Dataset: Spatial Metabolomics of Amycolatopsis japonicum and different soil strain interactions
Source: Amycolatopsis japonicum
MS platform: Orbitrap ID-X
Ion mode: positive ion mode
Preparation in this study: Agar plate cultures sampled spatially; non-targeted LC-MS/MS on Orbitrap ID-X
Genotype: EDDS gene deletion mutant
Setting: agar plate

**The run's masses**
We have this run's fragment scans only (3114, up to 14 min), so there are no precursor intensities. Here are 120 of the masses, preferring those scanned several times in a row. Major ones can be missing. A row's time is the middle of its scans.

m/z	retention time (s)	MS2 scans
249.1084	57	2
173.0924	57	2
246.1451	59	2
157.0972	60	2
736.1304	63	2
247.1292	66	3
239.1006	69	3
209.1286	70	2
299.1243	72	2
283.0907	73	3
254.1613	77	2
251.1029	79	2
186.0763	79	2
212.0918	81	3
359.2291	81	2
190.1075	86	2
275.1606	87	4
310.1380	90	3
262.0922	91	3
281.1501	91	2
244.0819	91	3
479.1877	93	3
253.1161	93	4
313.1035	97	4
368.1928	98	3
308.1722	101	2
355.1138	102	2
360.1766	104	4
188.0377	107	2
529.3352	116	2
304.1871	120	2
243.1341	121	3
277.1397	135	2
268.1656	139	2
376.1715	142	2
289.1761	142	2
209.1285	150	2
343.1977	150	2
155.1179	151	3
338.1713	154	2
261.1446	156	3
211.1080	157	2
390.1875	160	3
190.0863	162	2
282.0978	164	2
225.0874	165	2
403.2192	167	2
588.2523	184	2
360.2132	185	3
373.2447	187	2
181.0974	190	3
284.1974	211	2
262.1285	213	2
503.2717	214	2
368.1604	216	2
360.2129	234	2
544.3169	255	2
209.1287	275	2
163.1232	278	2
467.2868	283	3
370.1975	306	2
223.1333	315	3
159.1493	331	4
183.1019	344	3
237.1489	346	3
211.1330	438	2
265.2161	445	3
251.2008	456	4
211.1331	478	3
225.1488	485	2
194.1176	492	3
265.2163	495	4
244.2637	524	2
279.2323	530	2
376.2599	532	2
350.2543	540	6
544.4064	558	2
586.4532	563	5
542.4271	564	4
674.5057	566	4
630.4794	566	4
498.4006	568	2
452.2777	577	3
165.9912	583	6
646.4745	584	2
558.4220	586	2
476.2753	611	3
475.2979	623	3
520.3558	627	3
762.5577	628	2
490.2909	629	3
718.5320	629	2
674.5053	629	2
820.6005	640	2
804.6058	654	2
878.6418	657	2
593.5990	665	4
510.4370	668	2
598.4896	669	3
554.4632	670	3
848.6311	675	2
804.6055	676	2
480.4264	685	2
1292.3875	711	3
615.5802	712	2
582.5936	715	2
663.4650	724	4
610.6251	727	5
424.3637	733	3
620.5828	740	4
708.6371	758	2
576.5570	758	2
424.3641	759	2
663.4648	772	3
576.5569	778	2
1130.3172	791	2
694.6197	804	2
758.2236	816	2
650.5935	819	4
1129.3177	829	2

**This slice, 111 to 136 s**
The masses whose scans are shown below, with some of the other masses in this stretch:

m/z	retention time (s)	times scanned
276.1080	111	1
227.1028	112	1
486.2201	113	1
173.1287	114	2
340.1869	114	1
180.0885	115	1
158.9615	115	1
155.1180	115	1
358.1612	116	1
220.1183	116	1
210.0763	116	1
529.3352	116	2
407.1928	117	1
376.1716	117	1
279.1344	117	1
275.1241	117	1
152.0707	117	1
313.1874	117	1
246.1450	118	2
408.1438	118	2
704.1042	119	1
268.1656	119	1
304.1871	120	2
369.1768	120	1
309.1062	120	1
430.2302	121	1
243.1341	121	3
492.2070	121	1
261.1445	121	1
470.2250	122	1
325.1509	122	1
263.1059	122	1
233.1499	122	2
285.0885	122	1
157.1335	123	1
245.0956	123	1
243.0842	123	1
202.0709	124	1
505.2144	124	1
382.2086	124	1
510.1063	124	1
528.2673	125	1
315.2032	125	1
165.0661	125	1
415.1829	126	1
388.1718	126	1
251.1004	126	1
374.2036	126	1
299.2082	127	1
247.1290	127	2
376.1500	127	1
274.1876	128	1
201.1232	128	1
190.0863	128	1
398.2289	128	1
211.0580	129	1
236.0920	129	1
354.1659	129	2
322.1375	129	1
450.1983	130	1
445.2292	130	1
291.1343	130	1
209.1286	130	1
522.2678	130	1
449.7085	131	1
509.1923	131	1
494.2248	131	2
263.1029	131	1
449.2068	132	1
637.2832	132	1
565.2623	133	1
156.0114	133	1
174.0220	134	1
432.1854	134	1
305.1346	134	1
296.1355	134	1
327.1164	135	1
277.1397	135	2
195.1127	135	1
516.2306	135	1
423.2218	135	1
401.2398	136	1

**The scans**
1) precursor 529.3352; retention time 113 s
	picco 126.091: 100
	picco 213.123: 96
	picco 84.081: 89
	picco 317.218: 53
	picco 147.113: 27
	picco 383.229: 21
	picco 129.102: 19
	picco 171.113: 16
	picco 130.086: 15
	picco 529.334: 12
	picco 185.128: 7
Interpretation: C24H45N6O7+; most likely C24H44N6O7 as [M+H]+. No structure assigned.
Assigned peaks:
84.081: C5H10N+
126.091: C7H12NO+
129.102: C6H13N2O+
130.086: C6H12NO2+
147.113: C6H15N2O2+
171.113: C8H15N2O2+
185.128: C9H17N2O2+
213.123: C10H17N2O3+
317.218: C14H29N4O4+
383.229: C18H31N4O5+
529.334: C24H45N6O7+ (precursor)

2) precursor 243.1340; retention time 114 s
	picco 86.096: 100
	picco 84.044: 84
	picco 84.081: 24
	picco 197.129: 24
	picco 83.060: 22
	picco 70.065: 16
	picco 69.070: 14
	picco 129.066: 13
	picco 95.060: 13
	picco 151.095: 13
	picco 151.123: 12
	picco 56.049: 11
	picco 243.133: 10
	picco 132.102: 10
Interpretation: C11H19N2O4+; most likely C11H18N2O4 as [M+H]+. No structure assigned.
Assigned peaks:
56.049: C3H6N+
69.070: C5H9+
70.065: C4H8N+
83.060: C4H7N2+
84.044: C4H6NO+
84.081: C5H10N+
86.096: C5H12N+
95.060: C5H7N2+
129.066: C5H9N2O2+
132.102: C6H14NO2+
151.123: C9H15N2+ (loss of C2H4O4)
197.129: C10H17N2O2+ (loss of CH2O2)
243.133: C11H19N2O4+ (precursor)

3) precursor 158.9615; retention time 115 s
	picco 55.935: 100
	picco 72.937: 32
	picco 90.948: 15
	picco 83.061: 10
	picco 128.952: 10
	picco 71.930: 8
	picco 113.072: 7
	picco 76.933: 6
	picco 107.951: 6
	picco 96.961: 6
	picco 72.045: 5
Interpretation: Likely salt cluster ion.

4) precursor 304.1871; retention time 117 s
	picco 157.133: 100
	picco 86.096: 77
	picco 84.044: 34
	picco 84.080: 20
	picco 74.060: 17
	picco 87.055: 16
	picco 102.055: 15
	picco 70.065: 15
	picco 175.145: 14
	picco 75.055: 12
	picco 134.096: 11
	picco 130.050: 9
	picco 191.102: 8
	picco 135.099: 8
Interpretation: C13H26N3O5+; most likely C13H25N3O5 as [M+H]+. No structure assigned.
Ranked candidates for C13H25N3O5 [M+H]+:
Ala-Leu-Thr, CC(C)CC(NC(=O)C(C)N)C(=O)NC(C(=O)O)C(C)O 13%
Ala-Ile-Thr, CCC(C)C(NC(=O)C(C)N)C(=O)NC(C(=O)O)C(C)O 8%
Ile-Ala-Thr, CCC(C)C(N)C(=O)NC(C)C(=O)NC(C(=O)O)C(C)O 6%
Leu-Thr-Ala, CC(C)CC(N)C(=O)NC(C(=O)NC(C)C(=O)O)C(C)O 5%
something else 68%
Assigned peaks:
70.065: C4H8N+
74.060: C3H8NO+
75.055: C2H7N2O+
84.044: C4H6NO+
84.080: C5H10N+
86.096: C5H12N+
87.055: C3H7N2O+
102.055: C4H8NO2+
130.050: C5H8NO3+
134.096: C9H12N+
157.133: C8H17N2O+
175.145: C8H19N2O2+
191.102: C7H15N2O4+

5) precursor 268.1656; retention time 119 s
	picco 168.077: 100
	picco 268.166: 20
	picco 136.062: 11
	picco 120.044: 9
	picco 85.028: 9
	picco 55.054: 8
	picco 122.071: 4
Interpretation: Best ion formula, uncertain: C13H22N3O3+.
Assigned peaks:
55.054: C4H7+
85.028: C4H5O2+
120.044: C7H6NO+
122.071: C6H8N3+
168.077: C7H10N3O2+
268.166: C13H22N3O3+ (precursor)

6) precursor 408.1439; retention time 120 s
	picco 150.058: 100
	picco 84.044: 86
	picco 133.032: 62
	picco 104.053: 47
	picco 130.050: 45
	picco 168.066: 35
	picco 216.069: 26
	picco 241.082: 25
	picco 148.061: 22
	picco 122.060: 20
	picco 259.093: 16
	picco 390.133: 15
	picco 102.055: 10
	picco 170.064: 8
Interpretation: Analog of gamma-Glutamylmethionine (CSCCC(NC(=O)CCC(N)C(=O)O)C(=O)O); mass difference +129.0426, +C5H7NO3. 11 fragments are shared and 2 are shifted. Formula C15H25N3O8S, [M+H]+. Most simply a glutamyl residue added, position undetermined. The link is tentative.
Assigned peaks:
84.044: C4H6NO+
102.055: C4H8NO2+
104.053: C4H10NS+
122.060: C7H8NO+
130.050: C5H8NO3+
133.032: C5H9O2S+
150.058: C5H12NO2S+
168.066: C8H10NO3+
170.064: C8H12NOS+
216.069: C9H14NO3S+
259.093: C10H15N2O6+
390.133: C15H24N3O7S+ (loss of H2O)

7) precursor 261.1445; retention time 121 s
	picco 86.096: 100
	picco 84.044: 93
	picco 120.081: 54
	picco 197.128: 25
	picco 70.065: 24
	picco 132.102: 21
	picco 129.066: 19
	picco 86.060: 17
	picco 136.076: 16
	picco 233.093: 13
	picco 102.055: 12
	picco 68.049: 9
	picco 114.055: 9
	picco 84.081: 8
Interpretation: C11H21N2O5+; most likely C11H20N2O5 as [M+H]+. No structure assigned.
Ranked candidates for C11H20N2O5 [M+H]+:
Glu-Leu, CC(C)CC(NC(=O)C(N)CCC(=O)O)C(=O)O 28%
glutamylisoleucine, CCC(C)C(NC(=O)C(N)CCC(=O)O)C(=O)O 6%
something else 66%
Assigned peaks:
68.049: C4H6N+
70.065: C4H8N+
84.044: C4H6NO+
84.081: C5H10N+
86.060: C4H8NO+
86.096: C5H12N+
102.055: C4H8NO2+
114.055: C5H8NO2+
120.081: C8H10N+
129.066: C5H9N2O2+
132.102: C6H14NO2+
136.076: C8H10NO+
197.128: C10H17N2O2+ (loss of CH2O2 + H2O)

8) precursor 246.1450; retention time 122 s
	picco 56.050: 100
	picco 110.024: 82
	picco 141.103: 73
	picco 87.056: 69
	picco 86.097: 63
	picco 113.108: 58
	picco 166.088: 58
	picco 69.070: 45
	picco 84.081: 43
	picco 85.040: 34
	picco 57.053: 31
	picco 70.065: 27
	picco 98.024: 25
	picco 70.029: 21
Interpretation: C10H20N3O4+; most likely C10H19N3O4 as [M+H]+. No structure assigned.
Ranked candidates for C10H19N3O4 [M+H]+:
Asn-Leu, CC(C)CC(NC(=O)C(N)CC(N)=O)C(=O)O 31%
something else 69%
Assigned peaks:
56.050: C3H6N+
69.070: C5H9+
70.029: C3H4NO+
70.065: C4H8N+
84.081: C5H10N+
85.040: C3H5N2O+
86.097: C5H12N+
87.056: C3H7N2O+
98.024: C4H4NO2+
110.024: C5H4NO2+
113.108: C6H13N2+

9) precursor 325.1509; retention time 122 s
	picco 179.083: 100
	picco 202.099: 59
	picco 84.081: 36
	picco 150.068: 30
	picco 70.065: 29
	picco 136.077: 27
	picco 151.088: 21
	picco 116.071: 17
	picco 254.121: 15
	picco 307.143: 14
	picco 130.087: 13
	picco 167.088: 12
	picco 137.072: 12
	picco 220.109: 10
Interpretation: Small ions: 84.081 C5H10N+, 70.065 C4H8N+.

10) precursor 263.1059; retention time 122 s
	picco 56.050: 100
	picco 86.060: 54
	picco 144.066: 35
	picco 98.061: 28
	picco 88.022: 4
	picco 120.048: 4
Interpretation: Likely 2-acetamido-4-(2-acetamidoethylsulfanyl)butanoic acid, CC(=O)NCCSCCC(NC(C)=O)C(=O)O (C10H18N2O4S, [M+H]+).
Ranked candidates for C10H18N2O4S [M+H]+:
2-acetamido-4-(2-acetamidoethylsulfanyl)butanoic acid, CC(=O)NCCSCCC(NC(C)=O)C(=O)O 71%
something else 29%
Assigned peaks:
56.050: C3H6N+
86.060: C4H8NO+ (*CCNC(C)=O)
88.022: C3H6NS+
98.061: C5H8NO+
120.048: C4H10NOS+ (*SCCNC(C)=O)

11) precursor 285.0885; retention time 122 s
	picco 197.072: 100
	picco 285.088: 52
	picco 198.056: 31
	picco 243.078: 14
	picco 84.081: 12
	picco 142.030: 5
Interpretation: Elutes with scan 10, and together they fit one molecule, C10H18N2O4S, as [M+H]+ there and [M+Na]+ here. Tentatively 2-acetamido-4-(2-acetamidoethylsulfanyl)butanoic acid, CC(=O)NCCSCCC(NC(C)=O)C(=O)O (C10H18N2O4S, [M+Na]+). Class: Carboxylic acids and derivatives. This ion alone may not settle the call.
Assigned peaks:
84.081: C5H10N+
142.030: C4H9NNaOS+
197.072: C7H14N2NaOS+ (loss of C3H4O3)
198.056: C7H13NNaO2S+ (loss of C3H5NO2)
243.078: C8H16N2NaO3S+ (loss of C2H2O)
285.088: C10H18N2NaO4S+ (precursor)

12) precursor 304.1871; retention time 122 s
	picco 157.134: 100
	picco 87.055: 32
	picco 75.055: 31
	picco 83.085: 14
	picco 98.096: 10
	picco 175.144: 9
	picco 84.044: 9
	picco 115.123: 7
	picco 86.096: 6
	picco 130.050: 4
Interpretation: C13H26N3O5+; most likely C13H25N3O5 as [M+H]+. No structure assigned. A better scan would help confirm this.
Ranked candidates for C13H25N3O5 [M+H]+:
Ala-Leu-Thr, CC(C)CC(NC(=O)C(C)N)C(=O)NC(C(=O)O)C(C)O 9%
Ala-Ile-Thr, CCC(C)C(NC(=O)C(C)N)C(=O)NC(C(=O)O)C(C)O 6%
Ile-Ala-Thr, CCC(C)C(N)C(=O)NC(C)C(=O)NC(C(=O)O)C(C)O 4%
Leu-Thr-Ala, CC(C)CC(N)C(=O)NC(C(=O)NC(C)C(=O)O)C(C)O 4%
something else 77%
Assigned peaks:
75.055: C2H7N2O+
83.085: C6H11+
84.044: C4H6NO+
86.096: C5H12N+
87.055: C3H7N2O+
98.096: C6H12N+
115.123: C6H15N2+
130.050: C5H8NO3+
157.134: C8H17N2O+
175.144: C8H19N2O2+

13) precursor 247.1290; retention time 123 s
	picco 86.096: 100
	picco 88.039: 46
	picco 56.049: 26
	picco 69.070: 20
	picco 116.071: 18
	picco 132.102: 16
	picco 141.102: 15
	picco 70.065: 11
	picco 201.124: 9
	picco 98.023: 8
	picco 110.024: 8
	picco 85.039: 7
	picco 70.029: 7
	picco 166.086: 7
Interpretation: C10H18N2O5, [M+H]+: aspartylleucine or an isomer (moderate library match). CC(C)CC(NC(=O)C(N)CC(=O)O)C(=O)O.
Assigned peaks:
56.049: C3H6N+
69.070: C5H9+
70.029: C3H4NO+
70.065: C4H8N+
85.039: C3H5N2O+
86.096: C5H12N+
88.039: C3H6NO2+
98.023: C4H4NO2+
110.024: C5H4NO2+
116.071: C5H10NO2+
132.102: C6H14NO2+
141.102: C7H13N2O+
166.086: C9H12NO2+
201.124: C9H17N2O3+ (loss of CH2O2)

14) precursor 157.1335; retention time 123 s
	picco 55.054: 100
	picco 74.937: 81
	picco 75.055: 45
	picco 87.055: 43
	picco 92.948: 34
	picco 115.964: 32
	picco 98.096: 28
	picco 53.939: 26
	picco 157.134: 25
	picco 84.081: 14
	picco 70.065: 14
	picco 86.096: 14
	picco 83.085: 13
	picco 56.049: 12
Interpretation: C8H17N2O+; most likely C8H16N2O as [M+H]+. No structure assigned.
Assigned peaks:
55.054: C4H7+
56.049: C3H6N+
70.065: C4H8N+ (loss of C4H9NO)
75.055: C2H7N2O+ (loss of C6H10)
83.085: C6H11+ (loss of C2H6N2O)
84.081: C5H10N+ (loss of C3H7NO)
86.096: C5H12N+ (loss of C3H5NO)
87.055: C3H7N2O+ (loss of C5H10)
98.096: C6H12N+ (loss of C2H5NO)
157.134: C8H17N2O+ (precursor)

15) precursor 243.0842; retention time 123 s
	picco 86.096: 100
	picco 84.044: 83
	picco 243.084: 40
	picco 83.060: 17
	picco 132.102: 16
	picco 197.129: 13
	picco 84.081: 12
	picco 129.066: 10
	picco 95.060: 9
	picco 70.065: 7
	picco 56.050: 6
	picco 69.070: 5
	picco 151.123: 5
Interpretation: Small ions: 95.060 C5H7N2+, 84.081 C5H10N+, 84.044 C4H6NO+, 83.060 C4H7N2+, 70.065 C4H8N+, 69.070 C5H9+, 56.050 C3H6N+.

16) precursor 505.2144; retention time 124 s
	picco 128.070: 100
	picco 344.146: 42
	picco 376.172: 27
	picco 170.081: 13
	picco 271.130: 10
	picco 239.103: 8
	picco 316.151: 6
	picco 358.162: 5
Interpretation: Best ion formula, uncertain: C20H33N4O11+.
Assigned peaks:
128.070: C6H10NO2+
170.081: C8H12NO3+
239.103: C11H15N2O4+
316.151: C13H22N3O6+
344.146: C14H22N3O7+

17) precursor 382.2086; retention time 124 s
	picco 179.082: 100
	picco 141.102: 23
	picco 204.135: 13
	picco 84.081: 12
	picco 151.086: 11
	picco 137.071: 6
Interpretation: Best ion formula, uncertain: C17H28N5O5+. This ion alone may not settle the call.
Assigned peaks:
84.081: C5H10N+
137.071: C7H9N2O+
141.102: C7H13N2O+
151.086: C8H11N2O+
179.082: C9H11N2O2+
204.135: C8H18N3O3+

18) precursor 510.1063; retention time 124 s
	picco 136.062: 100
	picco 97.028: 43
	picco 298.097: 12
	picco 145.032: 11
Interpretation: C16H25N5O10PS+; most likely C16H24N5O10PS as [M+H]+. No structure assigned. Class: Purine nucleotides.
Ranked candidates for C16H24N5O10PS [M+H]+:
CSCC1OC(n2cnc3c(=N)n(C4OC(COP(=O)(O)O)C(O)C4O)cnc32)C(O)C1O (in silico) 11%
something else 89%
Assigned peaks:
97.028: C5H5O2+
136.062: C5H6N5+
145.032: C6H9O2S+

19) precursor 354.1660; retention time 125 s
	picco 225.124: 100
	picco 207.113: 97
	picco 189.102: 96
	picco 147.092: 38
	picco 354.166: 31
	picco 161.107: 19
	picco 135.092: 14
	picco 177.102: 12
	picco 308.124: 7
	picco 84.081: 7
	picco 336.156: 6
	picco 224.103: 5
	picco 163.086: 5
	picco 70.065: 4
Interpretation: Best ion formula, uncertain: C16H24N3O6+. This ion alone may not settle the call.
Assigned peaks:
70.065: C4H8N+
84.081: C5H10N+
135.092: C8H11N2+
147.092: C9H11N2+
161.107: C10H13N2+
163.086: C9H11N2O+
177.102: C10H13N2O+
189.102: C11H13N2O+
207.113: C11H15N2O2+
224.103: C10H14N3O3+
225.124: C11H17N2O3+
308.124: C14H18N3O5+ (loss of C2H6O)
336.156: C16H22N3O5+ (loss of H2O)
354.166: C16H24N3O6+ (precursor)

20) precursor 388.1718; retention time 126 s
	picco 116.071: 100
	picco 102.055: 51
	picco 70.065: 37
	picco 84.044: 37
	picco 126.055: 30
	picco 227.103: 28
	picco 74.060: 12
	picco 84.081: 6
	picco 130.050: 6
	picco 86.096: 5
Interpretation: C16H26N3O8+; most likely C16H25N3O8 as [M+H]+. No structure assigned.
Assigned peaks:
70.065: C4H8N+
74.060: C3H8NO+
84.044: C4H6NO+
84.081: C5H10N+
86.096: C5H12N+
102.055: C4H8NO2+
116.071: C5H10NO2+
126.055: C6H8NO2+
130.050: C5H8NO3+
227.103: C10H15N2O4+

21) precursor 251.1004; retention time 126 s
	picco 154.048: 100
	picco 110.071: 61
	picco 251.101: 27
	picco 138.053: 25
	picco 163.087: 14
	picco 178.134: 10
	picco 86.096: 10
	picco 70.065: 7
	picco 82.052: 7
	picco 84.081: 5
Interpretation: C10H16N2NaO4+; most likely C10H16N2O4 as [M+Na]+. No structure assigned. Class: Carboxylic acids and derivatives.
Ranked candidates for C10H16N2O4 [M+Na]+:
1-[(2S)-2-acetamidopropanoyl]pyrrolidine-2-carboxylic acid, CC(=O)NC(C)C(=O)N1CCCC1C(=O)O 11%
Hydroxyprolyl-Proline, O=C(O)C1CCCN1C(=O)C1CC(O)CN1 5%
something else 84%
Assigned peaks:
70.065: C4H8N+
84.081: C5H10N+
86.096: C5H12N+
138.053: C5H9NNaO2+
154.048: C5H9NNaO3+ (loss of C5H7NO)
163.087: C9H11N2O+
251.101: C10H16N2NaO4+ (precursor)

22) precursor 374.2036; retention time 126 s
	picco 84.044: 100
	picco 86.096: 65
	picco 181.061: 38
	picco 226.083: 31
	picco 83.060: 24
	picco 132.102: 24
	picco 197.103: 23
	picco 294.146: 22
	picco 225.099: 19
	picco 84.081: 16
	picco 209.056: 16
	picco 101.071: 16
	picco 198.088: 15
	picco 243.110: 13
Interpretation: C15H28N5O6+; most likely C15H27N5O6 as [M+H]+. No structure assigned.
Assigned peaks:
83.060: C4H7N2+
84.044: C4H6NO+
84.081: C5H10N+
86.096: C5H12N+
101.071: C4H9N2O+
132.102: C6H14NO2+
181.061: C8H9N2O3+
197.103: C8H13N4O2+
198.088: C8H12N3O3+
225.099: C9H13N4O3+
226.083: C9H12N3O4+
243.110: C11H17NO5+•
294.146: C14H20N3O4+

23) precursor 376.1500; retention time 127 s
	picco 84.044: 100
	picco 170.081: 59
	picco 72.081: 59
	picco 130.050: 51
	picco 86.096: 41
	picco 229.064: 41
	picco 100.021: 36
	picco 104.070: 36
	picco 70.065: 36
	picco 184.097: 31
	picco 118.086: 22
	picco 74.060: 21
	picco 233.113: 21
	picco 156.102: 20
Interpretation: Tentative formulas, best first: C18H22N3O6+ 0.13. Small ions: 170.081 C8H12NO3+, 156.102 C8H14NO2+, 130.050 C5H8NO3+, 118.086 C5H12NO2+, 104.070 C4H10NO2+, 86.096 C5H12N+, 84.044 C4H6NO+, 74.060 C3H8NO+, 72.081 C4H10N+, 70.065 C4H8N+.

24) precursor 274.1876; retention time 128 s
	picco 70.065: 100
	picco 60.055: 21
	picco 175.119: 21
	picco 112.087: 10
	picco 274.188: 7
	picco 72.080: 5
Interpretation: C11H24N5O3+; most likely C11H23N5O3 as [M+H]+. No structure assigned.
Ranked candidates for C11H23N5O3 [M+H]+:
Arg-Val, CC(C)C(NC(=O)C(N)CCCNC(=N)N)C(=O)O 20%
something else 80%
Assigned peaks:
70.065: C4H8N+
72.080: C4H10N+
112.087: C5H10N3+
175.119: C6H15N4O2+ (loss of C5H9NO)
274.188: C11H24N5O3+ (precursor)

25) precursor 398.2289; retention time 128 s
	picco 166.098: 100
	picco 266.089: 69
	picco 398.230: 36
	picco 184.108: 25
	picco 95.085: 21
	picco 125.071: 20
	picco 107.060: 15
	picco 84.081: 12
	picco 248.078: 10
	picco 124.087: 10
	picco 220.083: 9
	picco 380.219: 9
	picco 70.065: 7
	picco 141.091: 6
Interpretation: C19H32N3O6+; most likely C19H31N3O6 as [M+H]+. No structure assigned.
Assigned peaks:
70.065: C4H8N+
84.081: C5H10N+
95.085: C7H11+
107.060: C6H7N2+
124.087: C6H10N3+
125.071: C6H9N2O+
141.091: C8H13O2+
166.098: C8H12N3O+
184.108: C8H14N3O2+
266.089: C12H14N2O5+•
380.219: C19H30N3O5+ (loss of H2O)
398.230: C19H32N3O6+ (precursor)

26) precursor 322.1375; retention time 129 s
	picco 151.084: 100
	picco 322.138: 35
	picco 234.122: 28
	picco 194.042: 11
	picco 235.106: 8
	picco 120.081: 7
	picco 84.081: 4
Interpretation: C13H21N3NaO5+; most likely C13H21N3O5 as [M+Na]+. No structure assigned.
Assigned peaks:
84.081: C5H10N+
120.081: C8H10N+
151.084: C6H12N2NaO+
194.042: C7H9NNaO4+
234.122: C10H17N3NaO2+ (loss of C3H4O3)
235.106: C10H16N2NaO3+ (loss of C3H5NO2)
322.138: C13H21N3NaO5+ (precursor)

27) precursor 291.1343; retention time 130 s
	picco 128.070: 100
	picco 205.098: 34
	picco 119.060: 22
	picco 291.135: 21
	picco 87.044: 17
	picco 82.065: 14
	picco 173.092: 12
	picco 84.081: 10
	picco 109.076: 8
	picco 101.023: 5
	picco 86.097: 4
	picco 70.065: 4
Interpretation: Composition C15H19N2O4+; not identified further.
Assigned peaks:
70.065: C4H8N+
82.065: C5H8N+
84.081: C5H10N+
86.097: C5H12N+
87.044: C4H7O2+
101.023: C4H5O3+
109.076: C6H9N2+
119.060: C7H7N2+
128.070: C6H10NO2+
173.092: C7H13N2O3+
205.098: C11H13N2O2+ (loss of C4H6O2)
291.135: C15H19N2O4+ (precursor)

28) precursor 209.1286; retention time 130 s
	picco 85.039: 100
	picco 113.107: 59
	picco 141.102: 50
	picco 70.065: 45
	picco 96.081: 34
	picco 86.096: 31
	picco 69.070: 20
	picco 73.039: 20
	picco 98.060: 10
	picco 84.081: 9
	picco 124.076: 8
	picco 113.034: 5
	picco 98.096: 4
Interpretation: Composition C11H17N2O2+; not identified further.
Assigned peaks:
69.070: C5H9+
70.065: C4H8N+
73.039: C2H5N2O+
84.081: C5H10N+
85.039: C3H5N2O+
86.096: C5H12N+
96.081: C6H10N+
98.060: C5H8NO+
98.096: C6H12N+
113.034: C4H5N2O2+ (loss of C7H12)
113.107: C6H13N2+ (loss of C5H4O2)
124.076: C7H10NO+ (loss of C4H7NO)
141.102: C7H13N2O+ (loss of C4H4O)

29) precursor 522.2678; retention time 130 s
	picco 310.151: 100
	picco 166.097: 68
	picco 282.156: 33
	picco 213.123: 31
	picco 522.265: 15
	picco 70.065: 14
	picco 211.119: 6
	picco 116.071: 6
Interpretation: Small ions: 166.097 C8H12N3O+, 116.071 C5H10NO2+, 70.065 C4H8N+.

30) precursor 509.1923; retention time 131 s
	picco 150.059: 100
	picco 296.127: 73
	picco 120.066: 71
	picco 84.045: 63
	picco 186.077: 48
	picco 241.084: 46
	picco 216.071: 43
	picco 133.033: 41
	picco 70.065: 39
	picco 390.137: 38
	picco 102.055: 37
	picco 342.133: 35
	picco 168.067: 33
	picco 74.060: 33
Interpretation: C19H33N4O10S+; most likely C19H32N4O10S as [M+H]+. No structure assigned. Class: Carboxylic acids and derivatives.
Assigned peaks:
70.065: C4H8N+
74.060: C3H8NO+
84.045: C4H6NO+
102.055: C4H8NO2+
120.066: C4H10NO3+
133.033: C5H9O2S+
150.059: C5H12NO2S+
216.071: C5H14NO8+
241.084: C13H11N3O2+•
342.133: C11H24N3O7S+
390.137: C14H22N4O9+•

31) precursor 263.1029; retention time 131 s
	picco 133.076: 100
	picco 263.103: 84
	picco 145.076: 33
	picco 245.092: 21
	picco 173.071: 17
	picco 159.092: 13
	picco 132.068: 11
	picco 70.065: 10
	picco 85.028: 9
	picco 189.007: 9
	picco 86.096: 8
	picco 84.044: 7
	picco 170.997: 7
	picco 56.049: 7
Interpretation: Composition C13H15N2O4+; not identified further.
Assigned peaks:
56.049: C3H6N+
70.065: C4H8N+
84.044: C4H6NO+
85.028: C4H5O2+
132.068: C8H8N2+•
133.076: C8H9N2+
145.076: C9H9N2+
159.092: C10H11N2+
173.071: C10H9N2O+ (loss of C3H6O3)
245.092: C13H13N2O3+ (loss of H2O)
263.103: C13H15N2O4+ (precursor)

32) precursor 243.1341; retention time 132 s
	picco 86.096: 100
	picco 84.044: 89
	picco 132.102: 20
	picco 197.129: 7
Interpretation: Composition C11H19N2O4+; not identified further. Class: Carboxylic acids and derivatives.
Assigned peaks:
84.044: C4H6NO+
86.096: C5H12N+
132.102: C6H14NO2+
197.129: C10H17N2O2+ (loss of CH2O2)

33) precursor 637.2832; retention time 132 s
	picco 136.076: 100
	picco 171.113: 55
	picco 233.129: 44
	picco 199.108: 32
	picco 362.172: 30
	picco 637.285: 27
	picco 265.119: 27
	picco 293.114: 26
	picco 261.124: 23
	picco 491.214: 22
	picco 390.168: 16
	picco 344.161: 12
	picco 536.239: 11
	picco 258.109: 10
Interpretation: C28H41N6O11+; most likely C28H40N6O11 as [M+H]+. No structure assigned.
Ranked candidates for C28H40N6O11 [M+H]+:
CC(O)C(N)C(=O)N1CCCC1C(=O)NC(Cc1ccc(O)cc1)C(=O)NC(CCC(=O)O)C(=O)NC(CCC(N)=O)C(=O)O (in silico) 11%
something else 89%
Assigned peaks:
136.076: C8H10NO+
171.113: C8H15N2O2+
199.108: C9H15N2O3+
233.129: C13H17N2O2+
258.109: C10H16N3O5+
261.124: C14H17N2O3+
344.161: C18H22N3O4+
362.172: C18H24N3O5+
390.168: C21H26O7+•
491.214: C23H31N4O8+
536.239: C27H32N6O6+•
637.285: C28H41N6O11+ (precursor)

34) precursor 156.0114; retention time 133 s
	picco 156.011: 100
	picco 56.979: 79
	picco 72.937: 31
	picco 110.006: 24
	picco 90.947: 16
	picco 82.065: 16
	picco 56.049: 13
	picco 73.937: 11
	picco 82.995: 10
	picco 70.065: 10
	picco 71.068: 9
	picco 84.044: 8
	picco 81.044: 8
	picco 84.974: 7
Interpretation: Composition C6H6NO2S+; not identified further. This ion alone may not settle the call.
Assigned peaks:
56.049: C3H6N+ (loss of C3O2S)
56.979: C2HS+ (loss of C4H5NO2)
82.995: C4H3S+ (loss of C2H3NO2)
84.044: C4H6NO+ (loss of C2OS)
84.974: C3HOS+ (loss of C3H5NO)
110.006: C5H4NS+ (loss of CH2O2)
156.011: C6H6NO2S+ (precursor)

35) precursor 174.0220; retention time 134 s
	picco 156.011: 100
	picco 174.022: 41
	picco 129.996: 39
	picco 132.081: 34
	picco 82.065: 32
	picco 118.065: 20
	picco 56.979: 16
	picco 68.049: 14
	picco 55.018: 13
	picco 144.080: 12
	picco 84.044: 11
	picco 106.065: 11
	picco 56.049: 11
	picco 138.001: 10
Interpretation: Tentatively 2-(1-hydroxyethyl)-1,3-thiazole-4-carboxylic acid, CC(O)c1nc(C(=O)O)cs1 (C6H7NO3S, [M+H]+).
Ranked candidates for C6H7NO3S [M+H]+:
2-(1-hydroxyethyl)-1,3-thiazole-4-carboxylic acid, CC(O)c1nc(C(=O)O)cs1 59%
something else 41%
Assigned peaks:
55.018: C3H3O+
56.049: C3H6N+
56.979: C2HS+
68.049: C4H6N+
82.065: C5H8N+ (loss of CO3S)
84.044: C4H6NO+ (loss of C2H2O2S)
129.996: C4H4NO2S+ (loss of C2H4O)
138.001: C6H4NOS+ (loss of 2 H2O)
156.011: C6H6NO2S+ (loss of H2O)
174.022: C6H8NO3S+ (precursor)

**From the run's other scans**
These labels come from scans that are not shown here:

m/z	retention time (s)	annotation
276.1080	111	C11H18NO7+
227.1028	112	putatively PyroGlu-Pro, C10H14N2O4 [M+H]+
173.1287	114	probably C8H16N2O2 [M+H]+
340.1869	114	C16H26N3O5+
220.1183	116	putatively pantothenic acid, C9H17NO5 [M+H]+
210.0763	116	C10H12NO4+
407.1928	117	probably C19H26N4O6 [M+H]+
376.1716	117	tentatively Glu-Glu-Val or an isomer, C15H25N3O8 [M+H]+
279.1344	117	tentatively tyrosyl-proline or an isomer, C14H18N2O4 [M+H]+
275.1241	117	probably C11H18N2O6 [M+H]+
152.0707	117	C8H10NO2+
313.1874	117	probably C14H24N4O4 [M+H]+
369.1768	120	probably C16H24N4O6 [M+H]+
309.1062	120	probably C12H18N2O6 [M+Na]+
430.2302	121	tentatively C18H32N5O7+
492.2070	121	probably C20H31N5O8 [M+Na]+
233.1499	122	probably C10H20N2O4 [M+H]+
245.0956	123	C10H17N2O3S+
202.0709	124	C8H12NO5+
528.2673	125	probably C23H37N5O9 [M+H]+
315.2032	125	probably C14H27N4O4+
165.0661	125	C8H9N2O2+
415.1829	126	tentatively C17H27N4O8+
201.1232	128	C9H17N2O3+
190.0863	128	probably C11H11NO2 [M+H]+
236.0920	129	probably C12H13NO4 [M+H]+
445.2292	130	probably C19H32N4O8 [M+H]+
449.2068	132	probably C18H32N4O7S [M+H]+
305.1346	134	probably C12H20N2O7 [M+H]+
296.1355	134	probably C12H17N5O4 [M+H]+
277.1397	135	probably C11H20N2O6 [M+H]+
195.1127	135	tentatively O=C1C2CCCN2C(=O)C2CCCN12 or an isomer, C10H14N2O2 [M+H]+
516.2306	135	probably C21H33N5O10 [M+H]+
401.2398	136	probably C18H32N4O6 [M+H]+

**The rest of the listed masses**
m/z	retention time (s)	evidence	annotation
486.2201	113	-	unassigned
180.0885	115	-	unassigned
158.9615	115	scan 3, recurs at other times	probably a salt cluster ion (perhaps background, or a peak's tail)
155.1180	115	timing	probably [M+H-H2O]+ of the molecule that gives 173.1287 (C8H16N2O2)
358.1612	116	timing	probably [M+H-H2O]+ of the molecule that gives 376.1716 (tentatively Glu-Glu-Val or an isomer)
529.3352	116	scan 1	probably C24H44N6O7 [M+H]+
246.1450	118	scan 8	probably C10H19N3O4 [M+H]+
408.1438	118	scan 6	probably C15H25N3O8S [M+H]+
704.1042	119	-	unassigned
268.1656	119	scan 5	tentatively C13H22N3O3+
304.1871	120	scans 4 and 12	probably C13H25N3O5 [M+H]+
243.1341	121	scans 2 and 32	probably C11H18N2O4 [M+H]+
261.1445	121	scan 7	probably C11H20N2O5 [M+H]+
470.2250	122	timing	probably [M+H]+ of the molecule that gives 492.2070 (C20H31N5O8)
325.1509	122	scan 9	unassigned
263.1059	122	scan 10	likely 2-acetamido-4-(2-acetamidoethylsulfanyl)butanoic acid, C10H18N2O4S [M+H]+
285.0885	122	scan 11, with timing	probably [M+Na]+ of the molecule that gives 263.1059 (C10H18N2O4S)
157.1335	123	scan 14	probably C8H16N2O [M+H]+
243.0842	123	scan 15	unassigned
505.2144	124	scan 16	tentatively C20H33N4O11+
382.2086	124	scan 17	tentatively C17H28N5O5+
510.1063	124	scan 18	probably C16H24N5O10PS [M+H]+
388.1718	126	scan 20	probably C16H25N3O8 [M+H]+
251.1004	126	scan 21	probably C10H16N2O4 [M+Na]+
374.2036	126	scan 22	probably C15H27N5O6 [M+H]+
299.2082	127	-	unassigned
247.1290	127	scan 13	tentatively aspartylleucine or an isomer, C10H18N2O5 [M+H]+
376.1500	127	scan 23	unassigned
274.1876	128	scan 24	probably C11H23N5O3 [M+H]+
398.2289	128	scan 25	probably C19H31N3O6 [M+H]+
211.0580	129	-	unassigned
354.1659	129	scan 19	tentatively C16H24N3O6+
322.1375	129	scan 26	probably C13H21N3O5 [M+Na]+
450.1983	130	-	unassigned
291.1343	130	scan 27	C15H19N2O4+
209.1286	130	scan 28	C11H17N2O2+
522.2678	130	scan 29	unassigned
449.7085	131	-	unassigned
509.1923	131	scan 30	probably C19H32N4O10S [M+H]+
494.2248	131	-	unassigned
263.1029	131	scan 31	C13H15N2O4+
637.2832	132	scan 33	probably C28H40N6O11 [M+H]+
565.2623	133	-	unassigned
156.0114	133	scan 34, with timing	probably [M+H-H2O]+ of the molecule that gives 174.0220 (C6H7NO3S)
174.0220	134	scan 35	tentatively 2-(1-hydroxyethyl)-1,3-thiazole-4-carboxylic acid, C6H7NO3S [M+H]+
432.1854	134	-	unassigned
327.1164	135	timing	probably [M+Na]+ of the molecule that gives 305.1346 (C12H20N2O7)
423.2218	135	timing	probably [M+Na]+ of the molecule that gives 401.2398 (C18H32N4O6)

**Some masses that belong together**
- At 114 s, 2 masses probably come from one molecule, C8H16N2O2: 173.1287 [M+H]+ and 155.1180 [M+H-H2O]+.
- At 117 s, 2 masses probably come from one molecule, tentatively Glu-Glu-Val or an isomer (C15H25N3O8): 376.1716 [M+H]+ and 358.1612 [M+H-H2O]+.
- At 121 s, 2 masses probably come from one molecule, C20H31N5O8: 492.2070 [M+Na]+ and 470.2250 [M+H]+.
- At 122 s, 2 masses probably come from one molecule, likely 2-acetamido-4-(2-acetamidoethylsulfanyl)butanoic acid (C10H18N2O4S): 263.1059 [M+H]+ and 285.0885 [M+Na]+.
- At 134 s, 2 masses probably come from one molecule, tentatively 2-(1-hydroxyethyl)-1,3-thiazole-4-carboxylic acid (C6H7NO3S): 174.0220 [M+H]+ and 156.0114 [M+H-H2O]+.
- At 134 s, 2 masses probably come from one molecule, C12H20N2O7: 305.1346 [M+H]+ and 327.1164 [M+Na]+.
- At 136 s, 2 masses probably come from one molecule, C18H32N4O6: 401.2398 [M+H]+ and 423.2218 [M+Na]+.